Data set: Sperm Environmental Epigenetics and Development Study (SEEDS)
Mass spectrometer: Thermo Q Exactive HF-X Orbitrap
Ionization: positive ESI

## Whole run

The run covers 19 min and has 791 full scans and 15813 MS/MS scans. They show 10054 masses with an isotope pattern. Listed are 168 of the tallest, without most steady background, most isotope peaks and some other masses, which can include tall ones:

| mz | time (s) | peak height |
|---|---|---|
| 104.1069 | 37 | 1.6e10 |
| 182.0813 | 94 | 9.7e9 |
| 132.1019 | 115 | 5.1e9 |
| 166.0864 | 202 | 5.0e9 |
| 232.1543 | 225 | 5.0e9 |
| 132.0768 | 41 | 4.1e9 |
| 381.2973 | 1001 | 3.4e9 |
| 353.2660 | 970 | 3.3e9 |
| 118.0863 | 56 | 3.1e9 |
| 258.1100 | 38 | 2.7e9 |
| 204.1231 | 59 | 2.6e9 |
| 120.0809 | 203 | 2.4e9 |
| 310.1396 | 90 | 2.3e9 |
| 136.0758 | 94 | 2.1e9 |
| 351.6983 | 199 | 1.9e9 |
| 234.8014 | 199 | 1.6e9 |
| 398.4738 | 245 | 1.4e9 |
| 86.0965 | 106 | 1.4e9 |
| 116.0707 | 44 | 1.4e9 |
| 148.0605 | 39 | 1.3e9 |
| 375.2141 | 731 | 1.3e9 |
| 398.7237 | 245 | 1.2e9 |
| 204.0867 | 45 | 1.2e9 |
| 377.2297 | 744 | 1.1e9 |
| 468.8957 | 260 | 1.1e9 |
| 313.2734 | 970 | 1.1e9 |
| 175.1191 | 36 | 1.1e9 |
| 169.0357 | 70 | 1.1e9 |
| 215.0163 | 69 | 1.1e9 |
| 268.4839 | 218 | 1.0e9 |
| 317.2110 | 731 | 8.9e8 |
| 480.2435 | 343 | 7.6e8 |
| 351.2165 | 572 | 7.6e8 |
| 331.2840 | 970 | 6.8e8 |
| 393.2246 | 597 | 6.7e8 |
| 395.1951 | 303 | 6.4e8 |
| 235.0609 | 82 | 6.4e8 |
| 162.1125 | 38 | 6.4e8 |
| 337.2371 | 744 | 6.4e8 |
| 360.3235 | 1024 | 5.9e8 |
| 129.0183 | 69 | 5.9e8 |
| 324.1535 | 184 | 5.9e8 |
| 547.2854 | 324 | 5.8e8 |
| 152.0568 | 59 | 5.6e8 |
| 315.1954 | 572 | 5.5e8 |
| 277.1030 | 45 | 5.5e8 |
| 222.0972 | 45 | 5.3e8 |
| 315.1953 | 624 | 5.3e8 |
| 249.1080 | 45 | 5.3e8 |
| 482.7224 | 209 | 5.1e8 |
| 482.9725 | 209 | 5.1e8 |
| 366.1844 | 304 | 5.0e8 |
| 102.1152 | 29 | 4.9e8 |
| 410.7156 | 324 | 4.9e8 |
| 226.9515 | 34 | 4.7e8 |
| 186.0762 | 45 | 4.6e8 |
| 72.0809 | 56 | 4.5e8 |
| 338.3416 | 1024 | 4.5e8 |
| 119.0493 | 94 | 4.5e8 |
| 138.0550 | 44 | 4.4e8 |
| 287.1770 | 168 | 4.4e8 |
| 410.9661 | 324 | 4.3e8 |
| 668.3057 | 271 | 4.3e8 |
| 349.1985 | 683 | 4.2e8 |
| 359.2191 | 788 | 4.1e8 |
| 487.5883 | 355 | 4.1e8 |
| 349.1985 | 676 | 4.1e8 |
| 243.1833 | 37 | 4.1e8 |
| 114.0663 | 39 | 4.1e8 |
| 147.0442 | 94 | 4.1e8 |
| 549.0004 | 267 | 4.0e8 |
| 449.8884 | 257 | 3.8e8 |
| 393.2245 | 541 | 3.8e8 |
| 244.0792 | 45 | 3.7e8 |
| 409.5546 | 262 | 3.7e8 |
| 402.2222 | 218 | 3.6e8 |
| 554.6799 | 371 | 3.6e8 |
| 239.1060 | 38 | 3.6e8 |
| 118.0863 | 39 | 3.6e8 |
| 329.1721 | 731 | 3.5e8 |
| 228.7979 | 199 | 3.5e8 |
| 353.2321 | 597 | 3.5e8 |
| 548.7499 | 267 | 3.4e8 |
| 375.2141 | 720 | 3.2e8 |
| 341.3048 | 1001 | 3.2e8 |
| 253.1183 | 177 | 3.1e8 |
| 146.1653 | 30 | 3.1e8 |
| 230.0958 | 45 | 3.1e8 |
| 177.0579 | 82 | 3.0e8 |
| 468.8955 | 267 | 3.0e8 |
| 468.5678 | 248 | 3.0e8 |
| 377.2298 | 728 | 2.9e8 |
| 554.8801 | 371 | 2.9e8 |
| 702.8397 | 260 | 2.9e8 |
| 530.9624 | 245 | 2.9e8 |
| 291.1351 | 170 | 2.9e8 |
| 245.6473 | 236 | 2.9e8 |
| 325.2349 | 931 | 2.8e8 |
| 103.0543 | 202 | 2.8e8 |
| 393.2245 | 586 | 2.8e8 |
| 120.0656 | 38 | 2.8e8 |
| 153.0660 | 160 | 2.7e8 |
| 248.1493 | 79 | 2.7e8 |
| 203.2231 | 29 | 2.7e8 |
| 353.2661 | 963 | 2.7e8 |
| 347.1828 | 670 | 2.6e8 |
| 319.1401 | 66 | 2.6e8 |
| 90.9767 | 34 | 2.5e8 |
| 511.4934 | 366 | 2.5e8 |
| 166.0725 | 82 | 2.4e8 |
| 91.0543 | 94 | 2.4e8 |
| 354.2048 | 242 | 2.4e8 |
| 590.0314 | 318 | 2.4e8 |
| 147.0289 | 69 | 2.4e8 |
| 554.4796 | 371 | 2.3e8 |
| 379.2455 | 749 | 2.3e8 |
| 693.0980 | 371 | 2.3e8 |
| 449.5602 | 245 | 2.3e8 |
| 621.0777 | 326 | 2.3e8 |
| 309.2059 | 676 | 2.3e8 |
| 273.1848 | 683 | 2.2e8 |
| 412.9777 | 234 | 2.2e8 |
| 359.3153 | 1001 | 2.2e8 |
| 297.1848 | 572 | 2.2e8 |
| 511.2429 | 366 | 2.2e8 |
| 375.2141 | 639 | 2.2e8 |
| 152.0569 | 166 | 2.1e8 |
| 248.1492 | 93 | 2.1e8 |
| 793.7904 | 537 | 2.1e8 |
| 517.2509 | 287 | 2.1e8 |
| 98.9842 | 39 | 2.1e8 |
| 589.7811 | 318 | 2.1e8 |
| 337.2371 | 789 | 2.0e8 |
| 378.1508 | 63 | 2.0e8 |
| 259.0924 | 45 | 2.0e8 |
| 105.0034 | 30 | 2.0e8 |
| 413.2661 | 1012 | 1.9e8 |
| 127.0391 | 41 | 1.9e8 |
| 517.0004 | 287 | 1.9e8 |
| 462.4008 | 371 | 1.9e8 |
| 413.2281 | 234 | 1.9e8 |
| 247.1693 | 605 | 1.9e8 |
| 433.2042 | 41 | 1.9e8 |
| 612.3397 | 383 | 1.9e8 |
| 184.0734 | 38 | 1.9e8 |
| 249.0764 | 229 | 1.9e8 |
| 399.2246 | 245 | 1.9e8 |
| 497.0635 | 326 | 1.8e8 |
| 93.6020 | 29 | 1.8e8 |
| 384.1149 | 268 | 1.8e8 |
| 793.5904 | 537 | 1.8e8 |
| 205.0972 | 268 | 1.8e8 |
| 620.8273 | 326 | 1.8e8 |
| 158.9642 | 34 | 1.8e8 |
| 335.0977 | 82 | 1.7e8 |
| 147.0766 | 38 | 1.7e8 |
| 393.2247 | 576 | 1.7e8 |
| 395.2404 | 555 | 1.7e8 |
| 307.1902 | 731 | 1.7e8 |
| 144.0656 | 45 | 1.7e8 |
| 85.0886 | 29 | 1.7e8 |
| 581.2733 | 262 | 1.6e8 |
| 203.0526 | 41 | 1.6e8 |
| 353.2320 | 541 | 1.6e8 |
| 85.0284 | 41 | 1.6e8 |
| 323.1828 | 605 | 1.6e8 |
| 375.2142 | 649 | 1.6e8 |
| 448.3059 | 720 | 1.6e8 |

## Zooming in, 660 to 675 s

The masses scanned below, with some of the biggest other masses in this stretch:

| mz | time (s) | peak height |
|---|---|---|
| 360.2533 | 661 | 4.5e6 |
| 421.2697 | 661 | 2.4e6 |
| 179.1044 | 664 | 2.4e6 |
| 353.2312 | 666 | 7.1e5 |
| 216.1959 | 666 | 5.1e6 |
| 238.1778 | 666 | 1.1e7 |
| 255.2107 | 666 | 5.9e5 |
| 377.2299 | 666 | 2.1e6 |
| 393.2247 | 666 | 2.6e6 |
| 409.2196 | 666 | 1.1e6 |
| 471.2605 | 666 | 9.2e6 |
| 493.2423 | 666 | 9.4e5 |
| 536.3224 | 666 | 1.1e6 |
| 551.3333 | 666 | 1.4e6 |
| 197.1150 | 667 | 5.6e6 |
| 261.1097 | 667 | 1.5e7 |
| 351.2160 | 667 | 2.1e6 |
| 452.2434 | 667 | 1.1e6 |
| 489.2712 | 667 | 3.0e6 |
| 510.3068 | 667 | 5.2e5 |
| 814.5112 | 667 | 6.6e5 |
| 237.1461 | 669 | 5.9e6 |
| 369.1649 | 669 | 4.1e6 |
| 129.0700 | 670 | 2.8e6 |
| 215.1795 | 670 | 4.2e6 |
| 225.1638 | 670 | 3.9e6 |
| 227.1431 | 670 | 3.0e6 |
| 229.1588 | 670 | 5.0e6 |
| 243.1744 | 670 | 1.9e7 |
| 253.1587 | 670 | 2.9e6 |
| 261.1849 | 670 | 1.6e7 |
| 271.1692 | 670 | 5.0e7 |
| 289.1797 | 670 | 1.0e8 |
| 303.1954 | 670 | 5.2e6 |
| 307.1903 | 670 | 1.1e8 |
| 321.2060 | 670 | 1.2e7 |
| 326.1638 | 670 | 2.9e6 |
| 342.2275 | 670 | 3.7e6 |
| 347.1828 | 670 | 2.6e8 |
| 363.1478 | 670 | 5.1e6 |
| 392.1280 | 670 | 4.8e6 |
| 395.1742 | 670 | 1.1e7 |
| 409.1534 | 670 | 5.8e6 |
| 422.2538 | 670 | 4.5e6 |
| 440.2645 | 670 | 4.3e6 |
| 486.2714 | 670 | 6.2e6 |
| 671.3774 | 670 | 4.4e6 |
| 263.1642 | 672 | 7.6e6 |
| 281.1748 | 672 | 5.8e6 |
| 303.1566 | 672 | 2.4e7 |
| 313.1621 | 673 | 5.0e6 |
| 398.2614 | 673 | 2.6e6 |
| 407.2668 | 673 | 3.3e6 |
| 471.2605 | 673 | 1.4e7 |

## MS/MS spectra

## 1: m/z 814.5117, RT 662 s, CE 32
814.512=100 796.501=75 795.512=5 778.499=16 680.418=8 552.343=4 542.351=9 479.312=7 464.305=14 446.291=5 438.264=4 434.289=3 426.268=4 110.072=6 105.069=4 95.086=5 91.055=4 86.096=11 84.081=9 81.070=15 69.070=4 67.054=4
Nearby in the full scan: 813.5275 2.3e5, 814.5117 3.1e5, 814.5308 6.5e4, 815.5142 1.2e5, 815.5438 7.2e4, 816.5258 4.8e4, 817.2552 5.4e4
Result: Losses from the precursor: H2O to 796.501. Low-mass fragments fit 86.096 C5H12N+, 84.081 C5H10N+, 81.070 C6H9+, 69.070 C5H9+, 67.054 C5H7+. No formula scored well. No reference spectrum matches.

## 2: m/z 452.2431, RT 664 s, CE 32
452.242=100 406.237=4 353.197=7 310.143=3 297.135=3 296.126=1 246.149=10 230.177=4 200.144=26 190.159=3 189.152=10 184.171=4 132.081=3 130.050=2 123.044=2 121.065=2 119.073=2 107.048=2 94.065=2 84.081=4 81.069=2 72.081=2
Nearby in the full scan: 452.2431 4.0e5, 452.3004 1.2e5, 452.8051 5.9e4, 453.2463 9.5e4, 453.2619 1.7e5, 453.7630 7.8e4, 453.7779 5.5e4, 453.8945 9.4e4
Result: Tentative composition C27H34NO5+.
Fragment ions:
- 72.081 C4H10N+
- 81.069 C6H9+
- 84.081 C5H10N+
- 94.065 C6H8N+
- 121.065 C8H9O+
- 123.044 C7H7O2+
- 130.050 C5H8NO3+
- 132.081 C9H10N+
- 189.152 C13H19N+•
- 190.159 C13H20N+
- 200.144 C14H18N+
- 246.149 C15H20NO2+
- 406.237 C26H32NO3+ (CH2O2 lost)
- 452.242 C27H34NO5+ (precursor)

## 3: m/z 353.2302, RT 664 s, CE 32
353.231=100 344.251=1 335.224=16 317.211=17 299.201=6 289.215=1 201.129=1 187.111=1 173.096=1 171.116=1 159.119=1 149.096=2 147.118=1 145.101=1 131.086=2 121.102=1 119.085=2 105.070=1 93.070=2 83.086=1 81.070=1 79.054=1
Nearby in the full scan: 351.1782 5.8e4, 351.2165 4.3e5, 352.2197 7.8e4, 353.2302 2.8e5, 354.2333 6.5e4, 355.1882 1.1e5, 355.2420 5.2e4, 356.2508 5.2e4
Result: Low-mass fragments fit 171.116 C13H15+, 149.096 C10H13O+, 147.118 C11H15+, 145.101 C11H13+, 131.086 C10H11+, 105.070 C8H9+, 93.070 C7H9+, 83.086 C6H11+, 81.070 C6H9+, 79.054 C6H7+. No formula scored well. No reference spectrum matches.

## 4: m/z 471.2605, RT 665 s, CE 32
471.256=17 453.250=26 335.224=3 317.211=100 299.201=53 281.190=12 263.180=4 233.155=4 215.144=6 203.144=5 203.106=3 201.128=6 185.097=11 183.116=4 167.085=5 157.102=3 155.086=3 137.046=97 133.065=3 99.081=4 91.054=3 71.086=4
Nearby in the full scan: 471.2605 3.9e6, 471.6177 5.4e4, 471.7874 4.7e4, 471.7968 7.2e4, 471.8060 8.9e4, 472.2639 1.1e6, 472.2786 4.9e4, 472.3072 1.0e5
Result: Tentative composition C25H35N4O5+. Another ion of the same compound would help confirm this.
Fragment ions:
- 71.086 C5H11+
- 99.081 C6H11O+
- 137.046 C5H5N4O+
- 167.085 C13H11+
- 185.097 C13H13O+
- 201.128 C14H17O+
- 203.144 C14H19O+
- 215.144 C15H19O+
- 233.155 C15H21O2+
- 263.180 C20H23+
- 281.190 C20H25O+
- 299.201 C20H27O2+
- 317.211 C20H29O3+
- 453.250 C25H33N4O4+ (H2O lost)
- 471.256 C25H35N4O5+ (precursor)

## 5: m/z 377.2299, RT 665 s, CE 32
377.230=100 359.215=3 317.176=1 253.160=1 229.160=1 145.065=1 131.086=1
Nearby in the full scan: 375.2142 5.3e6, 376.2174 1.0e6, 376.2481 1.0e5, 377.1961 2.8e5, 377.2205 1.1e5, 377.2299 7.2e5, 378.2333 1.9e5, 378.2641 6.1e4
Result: Tentative composition C20H34NaO5+.

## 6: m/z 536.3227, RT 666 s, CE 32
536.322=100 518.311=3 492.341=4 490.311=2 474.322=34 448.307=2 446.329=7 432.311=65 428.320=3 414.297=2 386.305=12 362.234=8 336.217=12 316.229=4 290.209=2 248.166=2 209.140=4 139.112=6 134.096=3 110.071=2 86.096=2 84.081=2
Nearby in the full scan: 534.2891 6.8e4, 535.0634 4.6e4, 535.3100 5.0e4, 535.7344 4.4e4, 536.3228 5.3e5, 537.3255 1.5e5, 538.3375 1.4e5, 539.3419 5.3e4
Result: Low-mass fragments fit 139.112 C9H15O+, 134.096 C9H12N+. No formula scored well. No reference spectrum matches.

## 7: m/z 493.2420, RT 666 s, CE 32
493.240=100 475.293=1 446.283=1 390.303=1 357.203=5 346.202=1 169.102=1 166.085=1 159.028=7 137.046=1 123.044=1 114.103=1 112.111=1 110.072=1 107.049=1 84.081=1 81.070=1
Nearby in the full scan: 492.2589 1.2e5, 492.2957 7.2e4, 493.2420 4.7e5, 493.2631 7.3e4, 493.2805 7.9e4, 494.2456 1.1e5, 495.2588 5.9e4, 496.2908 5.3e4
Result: Low-mass fragments fit 137.046 C5H5N4O+, 123.044 C7H7O2+, 110.072 C5H8N3+, 84.081 C5H10N+, 81.070 C6H9+. Often a marker: 110.072 (histidine immonium), 84.081 (lysine or pipecolate immonium); isomers are possible. No formula scored well. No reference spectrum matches.

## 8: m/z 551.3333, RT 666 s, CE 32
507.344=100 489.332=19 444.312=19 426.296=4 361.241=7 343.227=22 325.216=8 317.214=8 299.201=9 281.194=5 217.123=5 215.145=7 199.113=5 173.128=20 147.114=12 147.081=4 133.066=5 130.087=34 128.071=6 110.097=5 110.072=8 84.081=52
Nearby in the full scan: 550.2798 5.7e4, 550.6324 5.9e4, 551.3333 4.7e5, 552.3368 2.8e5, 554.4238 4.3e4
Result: Losses from the precursor: CO2 to 507.344. Low-mass fragments fit 130.087 C6H12NO2+, 128.071 C6H10NO2+, 84.081 C5H10N+. Often a marker: 84.081 (lysine or pipecolate immonium); isomers are possible. No formula scored well. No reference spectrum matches.

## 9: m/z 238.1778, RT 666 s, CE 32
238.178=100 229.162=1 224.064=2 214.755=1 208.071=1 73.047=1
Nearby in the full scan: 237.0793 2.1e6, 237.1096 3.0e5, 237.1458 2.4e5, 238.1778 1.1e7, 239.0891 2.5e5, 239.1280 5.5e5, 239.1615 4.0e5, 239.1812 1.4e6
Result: Ion formula C12H25NNaO2+; adduct and structure open. Another ion of the same compound would help confirm this.

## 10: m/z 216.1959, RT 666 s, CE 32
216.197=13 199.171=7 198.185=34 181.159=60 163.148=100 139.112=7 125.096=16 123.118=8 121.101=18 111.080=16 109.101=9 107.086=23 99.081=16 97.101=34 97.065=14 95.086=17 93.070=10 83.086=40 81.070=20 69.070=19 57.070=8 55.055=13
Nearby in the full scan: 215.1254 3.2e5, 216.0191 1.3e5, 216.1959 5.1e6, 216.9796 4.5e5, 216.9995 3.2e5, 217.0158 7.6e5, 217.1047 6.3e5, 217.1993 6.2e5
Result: Ion formula C12H26NO2+; adduct and structure open. Class: Fatty Acyls.
Fragment ions:
- 55.055 C4H7+
- 57.070 C4H9+
- 69.070 C5H9+
- 81.070 C6H9+
- 83.086 C6H11+
- 93.070 C7H9+
- 95.086 C7H11+
- 97.065 C6H9O+
- 97.101 C7H13+
- 99.081 C6H11O+
- 107.086 C8H11+
- 109.101 C8H13+
- 111.080 C7H11O+
- 121.101 C9H13+
- 123.118 C9H15+
- 139.112 C9H15O+
- 163.148 C12H19+ (2 H2O + NH3 lost)
- 181.159 C12H21O+ (H2O + NH3 lost)
- 198.185 C12H24NO+ (H2O lost)
- 216.197 C12H26NO2+ (precursor)

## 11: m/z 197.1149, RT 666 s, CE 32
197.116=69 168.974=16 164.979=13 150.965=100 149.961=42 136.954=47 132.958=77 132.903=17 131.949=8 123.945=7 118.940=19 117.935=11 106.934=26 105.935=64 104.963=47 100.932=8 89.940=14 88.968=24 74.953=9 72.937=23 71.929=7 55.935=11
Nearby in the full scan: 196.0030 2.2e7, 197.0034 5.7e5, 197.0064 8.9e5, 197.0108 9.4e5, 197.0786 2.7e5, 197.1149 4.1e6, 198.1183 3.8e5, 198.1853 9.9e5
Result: Likely inorganic or metal-containing ion.

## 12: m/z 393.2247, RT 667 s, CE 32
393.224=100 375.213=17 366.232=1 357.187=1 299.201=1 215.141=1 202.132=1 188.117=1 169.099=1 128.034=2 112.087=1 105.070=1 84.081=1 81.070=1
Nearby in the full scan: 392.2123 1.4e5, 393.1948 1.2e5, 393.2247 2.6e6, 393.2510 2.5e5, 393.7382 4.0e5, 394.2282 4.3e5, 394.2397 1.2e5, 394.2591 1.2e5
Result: Ion formula C20H34NaO6+; adduct and structure open. A better scan would help confirm this.

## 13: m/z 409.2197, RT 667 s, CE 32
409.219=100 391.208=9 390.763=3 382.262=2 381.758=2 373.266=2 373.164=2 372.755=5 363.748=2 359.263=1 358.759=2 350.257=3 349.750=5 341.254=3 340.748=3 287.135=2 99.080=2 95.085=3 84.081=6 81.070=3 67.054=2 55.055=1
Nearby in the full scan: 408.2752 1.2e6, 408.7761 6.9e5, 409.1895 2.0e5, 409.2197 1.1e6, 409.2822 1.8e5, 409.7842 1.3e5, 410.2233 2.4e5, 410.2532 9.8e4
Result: Low-mass fragments fit 99.080 C6H11O+, 95.085 C7H11+, 84.081 C5H10N+, 81.070 C6H9+, 67.054 C5H7+, 55.055 C4H7+. Often a marker: 84.081 (lysine or pipecolate immonium); isomers are possible. No formula scored well. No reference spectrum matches. The spectrum may be mixed.

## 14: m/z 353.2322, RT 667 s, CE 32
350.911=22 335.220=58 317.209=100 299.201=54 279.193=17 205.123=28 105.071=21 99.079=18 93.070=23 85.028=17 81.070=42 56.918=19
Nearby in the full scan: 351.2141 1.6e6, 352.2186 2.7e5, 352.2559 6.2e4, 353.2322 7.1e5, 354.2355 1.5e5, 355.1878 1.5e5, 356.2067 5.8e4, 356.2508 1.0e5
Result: Ion formula C20H33O5+; adduct and structure open. A better scan would help confirm this.

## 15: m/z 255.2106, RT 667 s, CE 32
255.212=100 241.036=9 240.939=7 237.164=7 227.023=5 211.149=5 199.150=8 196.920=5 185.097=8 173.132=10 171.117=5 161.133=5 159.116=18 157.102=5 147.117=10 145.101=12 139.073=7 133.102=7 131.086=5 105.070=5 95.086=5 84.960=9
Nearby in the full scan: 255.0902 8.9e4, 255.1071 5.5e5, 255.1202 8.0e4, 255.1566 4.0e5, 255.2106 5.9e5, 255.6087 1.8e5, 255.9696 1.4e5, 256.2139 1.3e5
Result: Tentative composition C19H27+. The spectrum may be mixed.
Fragment ions:
- 95.086 C7H11+
- 105.070 C8H9+
- 131.086 C10H11+
- 133.102 C10H13+
- 145.101 C11H13+
- 147.117 C11H15+
- 157.102 C12H13+ (C7H14 lost)
- 159.116 C12H15+ (C7H12 lost)
- 161.133 C12H17+ (C7H10 lost)
- 171.117 C13H15+ (C6H12 lost)
- 211.149 C16H19+ (C3H8 lost)
- 255.212 C19H27+ (precursor)

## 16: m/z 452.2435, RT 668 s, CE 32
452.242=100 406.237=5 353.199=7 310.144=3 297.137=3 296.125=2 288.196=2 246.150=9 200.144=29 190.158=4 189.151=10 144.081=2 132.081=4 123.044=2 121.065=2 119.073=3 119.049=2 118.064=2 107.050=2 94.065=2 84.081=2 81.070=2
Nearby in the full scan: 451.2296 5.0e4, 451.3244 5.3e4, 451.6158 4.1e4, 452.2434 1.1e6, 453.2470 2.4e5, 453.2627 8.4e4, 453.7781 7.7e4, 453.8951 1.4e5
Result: Tentative composition C27H34NO5+.
Fragment ions:
- 81.070 C6H9+
- 84.081 C5H10N+
- 94.065 C6H8N+
- 107.050 C7H7O+
- 118.064 C8H8N+
- 119.049 C8H7O+
- 121.065 C8H9O+
- 123.044 C7H7O2+
- 132.081 C9H10N+
- 144.081 C10H10N+
- 189.151 C13H19N+•
- 200.144 C14H18N+
- 246.150 C15H20NO2+
- 288.196 C18H26NO2+
- 297.137 C18H19NO3+•
- 310.144 C19H20NO3+
- 353.199 C22H27NO3+•
- 406.237 C26H32NO3+ (CH2O2 lost)
- 452.242 C27H34NO5+ (precursor)

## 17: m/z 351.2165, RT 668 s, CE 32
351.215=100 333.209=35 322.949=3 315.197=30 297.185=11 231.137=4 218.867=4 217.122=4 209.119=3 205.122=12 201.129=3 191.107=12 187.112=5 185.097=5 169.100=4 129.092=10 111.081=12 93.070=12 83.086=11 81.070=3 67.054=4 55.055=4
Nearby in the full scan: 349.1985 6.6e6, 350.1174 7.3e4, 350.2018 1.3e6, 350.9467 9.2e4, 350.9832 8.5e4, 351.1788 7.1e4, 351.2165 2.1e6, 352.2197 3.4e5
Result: Ion formula C20H31O5+; adduct and structure open.
Fragment ions:
- 55.055 C4H7+
- 67.054 C5H7+
- 81.070 C6H9+
- 83.086 C6H11+
- 93.070 C7H9+
- 111.081 C7H11O+
- 129.092 C7H13O2+
- 185.097 C13H13O+
- 187.112 C13H15O+
- 191.107 C12H15O2+
- 205.122 C13H17O2+
- 217.122 C14H17O2+
- 231.137 C15H19O2+
- 297.185 C20H25O2+ (3 H2O lost)
- 315.197 C20H27O3+ (2 H2O lost)
- 351.215 C20H31O5+ (precursor)

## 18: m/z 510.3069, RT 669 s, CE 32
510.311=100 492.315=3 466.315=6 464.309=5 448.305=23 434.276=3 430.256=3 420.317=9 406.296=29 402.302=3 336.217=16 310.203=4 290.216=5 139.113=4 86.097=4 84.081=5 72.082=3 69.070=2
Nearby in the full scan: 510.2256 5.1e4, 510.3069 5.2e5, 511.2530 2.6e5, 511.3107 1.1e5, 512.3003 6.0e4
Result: Candidate ion formulas, none certain: C27H44NO8+, score 0.67. If C27H44NO8+: assigned ions: 466.315 C26H44NO6+, 448.305 C26H42NO5+, 434.276 C21H40NO8+, 406.296 C24H40NO4+, 336.217 C19H30NO4+, 310.203 C17H28NO4+, 86.097 C5H12N+, 84.081 C5H10N+, 72.082 C4H10N+, 69.070 C5H9+. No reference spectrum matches.

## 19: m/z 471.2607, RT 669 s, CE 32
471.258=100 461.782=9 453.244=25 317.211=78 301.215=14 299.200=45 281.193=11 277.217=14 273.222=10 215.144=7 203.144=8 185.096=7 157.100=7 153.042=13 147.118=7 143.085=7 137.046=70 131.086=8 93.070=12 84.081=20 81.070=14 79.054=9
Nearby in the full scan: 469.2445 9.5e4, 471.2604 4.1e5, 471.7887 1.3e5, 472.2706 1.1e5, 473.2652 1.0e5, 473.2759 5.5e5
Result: Tentative composition C25H35N4O5+. Another ion of the same compound would help confirm this.
Fragment ions:
- 79.054 C6H7+
- 81.070 C6H9+
- 84.081 C5H10N+
- 93.070 C7H9+
- 131.086 C10H11+
- 137.046 C5H5N4O+
- 143.085 C11H11+
- 147.118 C11H15+
- 153.042 C7H7NO3+•
- 157.100 C12H13+
- 185.096 C13H13O+
- 215.144 C15H19O+
- 273.222 C19H29O+
- 277.217 C18H29O2+
- 299.200 C20H27O2+
- 301.215 C18H27N3O+•
- 317.211 C20H29O3+
- 471.258 C25H35N4O5+ (precursor)

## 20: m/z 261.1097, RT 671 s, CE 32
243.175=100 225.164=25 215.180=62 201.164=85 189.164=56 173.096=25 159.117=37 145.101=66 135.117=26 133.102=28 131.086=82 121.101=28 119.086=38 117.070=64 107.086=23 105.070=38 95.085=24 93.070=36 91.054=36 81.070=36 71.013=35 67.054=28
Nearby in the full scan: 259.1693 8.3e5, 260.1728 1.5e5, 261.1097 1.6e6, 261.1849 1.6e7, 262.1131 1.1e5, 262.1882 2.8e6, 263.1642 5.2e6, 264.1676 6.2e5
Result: Tentative composition C13H18NaO4+. The call may need more than this one scan. The spectrum may be mixed.
Fragment ions:
- 67.054 C5H7+
- 71.013 C3H3O2+
- 81.070 C6H9+
- 91.054 C7H7+
- 93.070 C7H9+
- 95.085 C7H11+
- 105.070 C8H9+
- 107.086 C8H11+
- 117.070 C9H9+
- 119.086 C9H11+
- 121.101 C9H13+
- 131.086 C10H11+
- 133.102 C10H13+
- 135.117 C10H15+
- 145.101 C11H13+
- 159.117 C12H15+
- 173.096 C12H13O+

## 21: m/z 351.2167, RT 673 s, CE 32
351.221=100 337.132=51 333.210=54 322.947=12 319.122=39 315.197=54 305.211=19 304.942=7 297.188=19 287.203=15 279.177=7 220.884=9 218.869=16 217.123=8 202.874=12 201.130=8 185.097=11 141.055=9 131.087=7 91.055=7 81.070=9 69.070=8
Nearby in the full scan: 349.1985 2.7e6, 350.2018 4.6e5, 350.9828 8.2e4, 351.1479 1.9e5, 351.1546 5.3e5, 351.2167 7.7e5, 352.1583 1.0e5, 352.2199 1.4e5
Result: Losses from the precursor: 2 H2O to 315.197, CH2O2 to 305.211. Low-mass fragments fit 141.055 C7H9O3+, 91.055 C7H7+, 81.070 C6H9+, 69.070 C5H9+. No formula scored well. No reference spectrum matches. The spectrum may be mixed.

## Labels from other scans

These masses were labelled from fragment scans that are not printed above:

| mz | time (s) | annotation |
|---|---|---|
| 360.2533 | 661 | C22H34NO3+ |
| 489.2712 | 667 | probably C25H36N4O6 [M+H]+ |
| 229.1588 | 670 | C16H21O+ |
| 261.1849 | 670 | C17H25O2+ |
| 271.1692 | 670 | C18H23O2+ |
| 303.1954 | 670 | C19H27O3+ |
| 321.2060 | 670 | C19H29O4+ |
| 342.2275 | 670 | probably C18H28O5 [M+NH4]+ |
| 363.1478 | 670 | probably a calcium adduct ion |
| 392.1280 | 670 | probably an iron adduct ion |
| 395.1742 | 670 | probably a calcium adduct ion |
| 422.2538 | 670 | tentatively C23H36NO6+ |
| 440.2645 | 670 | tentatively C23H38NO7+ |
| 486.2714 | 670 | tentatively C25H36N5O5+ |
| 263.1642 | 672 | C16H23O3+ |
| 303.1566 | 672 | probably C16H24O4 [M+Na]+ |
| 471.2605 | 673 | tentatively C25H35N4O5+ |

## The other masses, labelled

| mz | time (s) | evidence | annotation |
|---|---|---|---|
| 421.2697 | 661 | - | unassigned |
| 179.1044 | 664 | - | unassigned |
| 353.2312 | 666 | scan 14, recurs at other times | probably C20H33O5+ (perhaps background, or a peak's tail) |
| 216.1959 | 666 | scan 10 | C12H26NO2+ |
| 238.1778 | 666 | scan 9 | probably C12H25NNaO2+ |
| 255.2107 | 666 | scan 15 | tentatively C19H27+ (the spectrum may be mixed) |
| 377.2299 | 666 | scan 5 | tentatively C20H34NaO5+ |
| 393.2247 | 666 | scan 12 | probably C20H34NaO6+ |
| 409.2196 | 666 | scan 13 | unassigned |
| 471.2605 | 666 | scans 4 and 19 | tentatively C25H35N4O5+ |
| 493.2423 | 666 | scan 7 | unassigned |
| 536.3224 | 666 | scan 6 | unassigned |
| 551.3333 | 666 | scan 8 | unassigned |
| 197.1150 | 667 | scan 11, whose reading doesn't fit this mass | unassigned |
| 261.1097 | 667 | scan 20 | tentatively C13H18NaO4+ (the spectrum may be mixed) |
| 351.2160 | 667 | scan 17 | C20H31O5+ |
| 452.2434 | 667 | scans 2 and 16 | tentatively C27H34NO5+ |
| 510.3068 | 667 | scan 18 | unassigned |
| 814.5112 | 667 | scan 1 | unassigned |
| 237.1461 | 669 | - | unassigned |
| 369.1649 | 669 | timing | probably [M+2Na-H]+ of the molecule that gives 342.2275 (C18H28O5) |
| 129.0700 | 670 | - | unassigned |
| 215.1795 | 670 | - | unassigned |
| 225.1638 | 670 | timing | probably [M+H-2H2O]+ of the molecule that gives 261.1849 (C17H24O2) |
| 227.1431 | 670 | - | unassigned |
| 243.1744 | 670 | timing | probably [M+H-H2O]+ of the molecule that gives 261.1849 (C17H24O2) |
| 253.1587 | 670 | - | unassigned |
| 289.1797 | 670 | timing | probably [M+H-2H2O]+ of the molecule that gives 342.2275 (C18H28O5) |
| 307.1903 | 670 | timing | probably [M+H-H2O]+ of the molecule that gives 342.2275 (C18H28O5) |
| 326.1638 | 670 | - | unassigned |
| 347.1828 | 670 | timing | probably [M+Na]+ of the molecule that gives 342.2275 (C18H28O5) |
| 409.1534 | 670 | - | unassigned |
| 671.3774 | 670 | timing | probably [2M+Na]+ of the molecule that gives 342.2275 (C18H28O5) |
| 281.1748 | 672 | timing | probably [M+H]+ of the molecule that gives 303.1566 (C16H24O4) |
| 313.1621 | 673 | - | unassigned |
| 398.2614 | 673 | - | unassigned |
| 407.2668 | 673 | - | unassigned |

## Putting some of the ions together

- At 670 s, 6 masses probably come from one molecule, C18H28O5: 342.2275 [M+NH4]+, 347.1828 [M+Na]+, 307.1903 [M+H-H2O]+, 289.1797 [M+H-2H2O]+, 369.1649 [M+2Na-H]+ and 671.3774 [2M+Na]+.
- At 670 s, 3 masses probably come from one molecule, C17H24O2: 261.1849 [M+H]+, 243.1744 [M+H-H2O]+ and 225.1638 [M+H-2H2O]+.
- At 672 s, 2 masses probably come from one molecule, C16H24O4: 303.1566 [M+Na]+ and 281.1748 [M+H]+.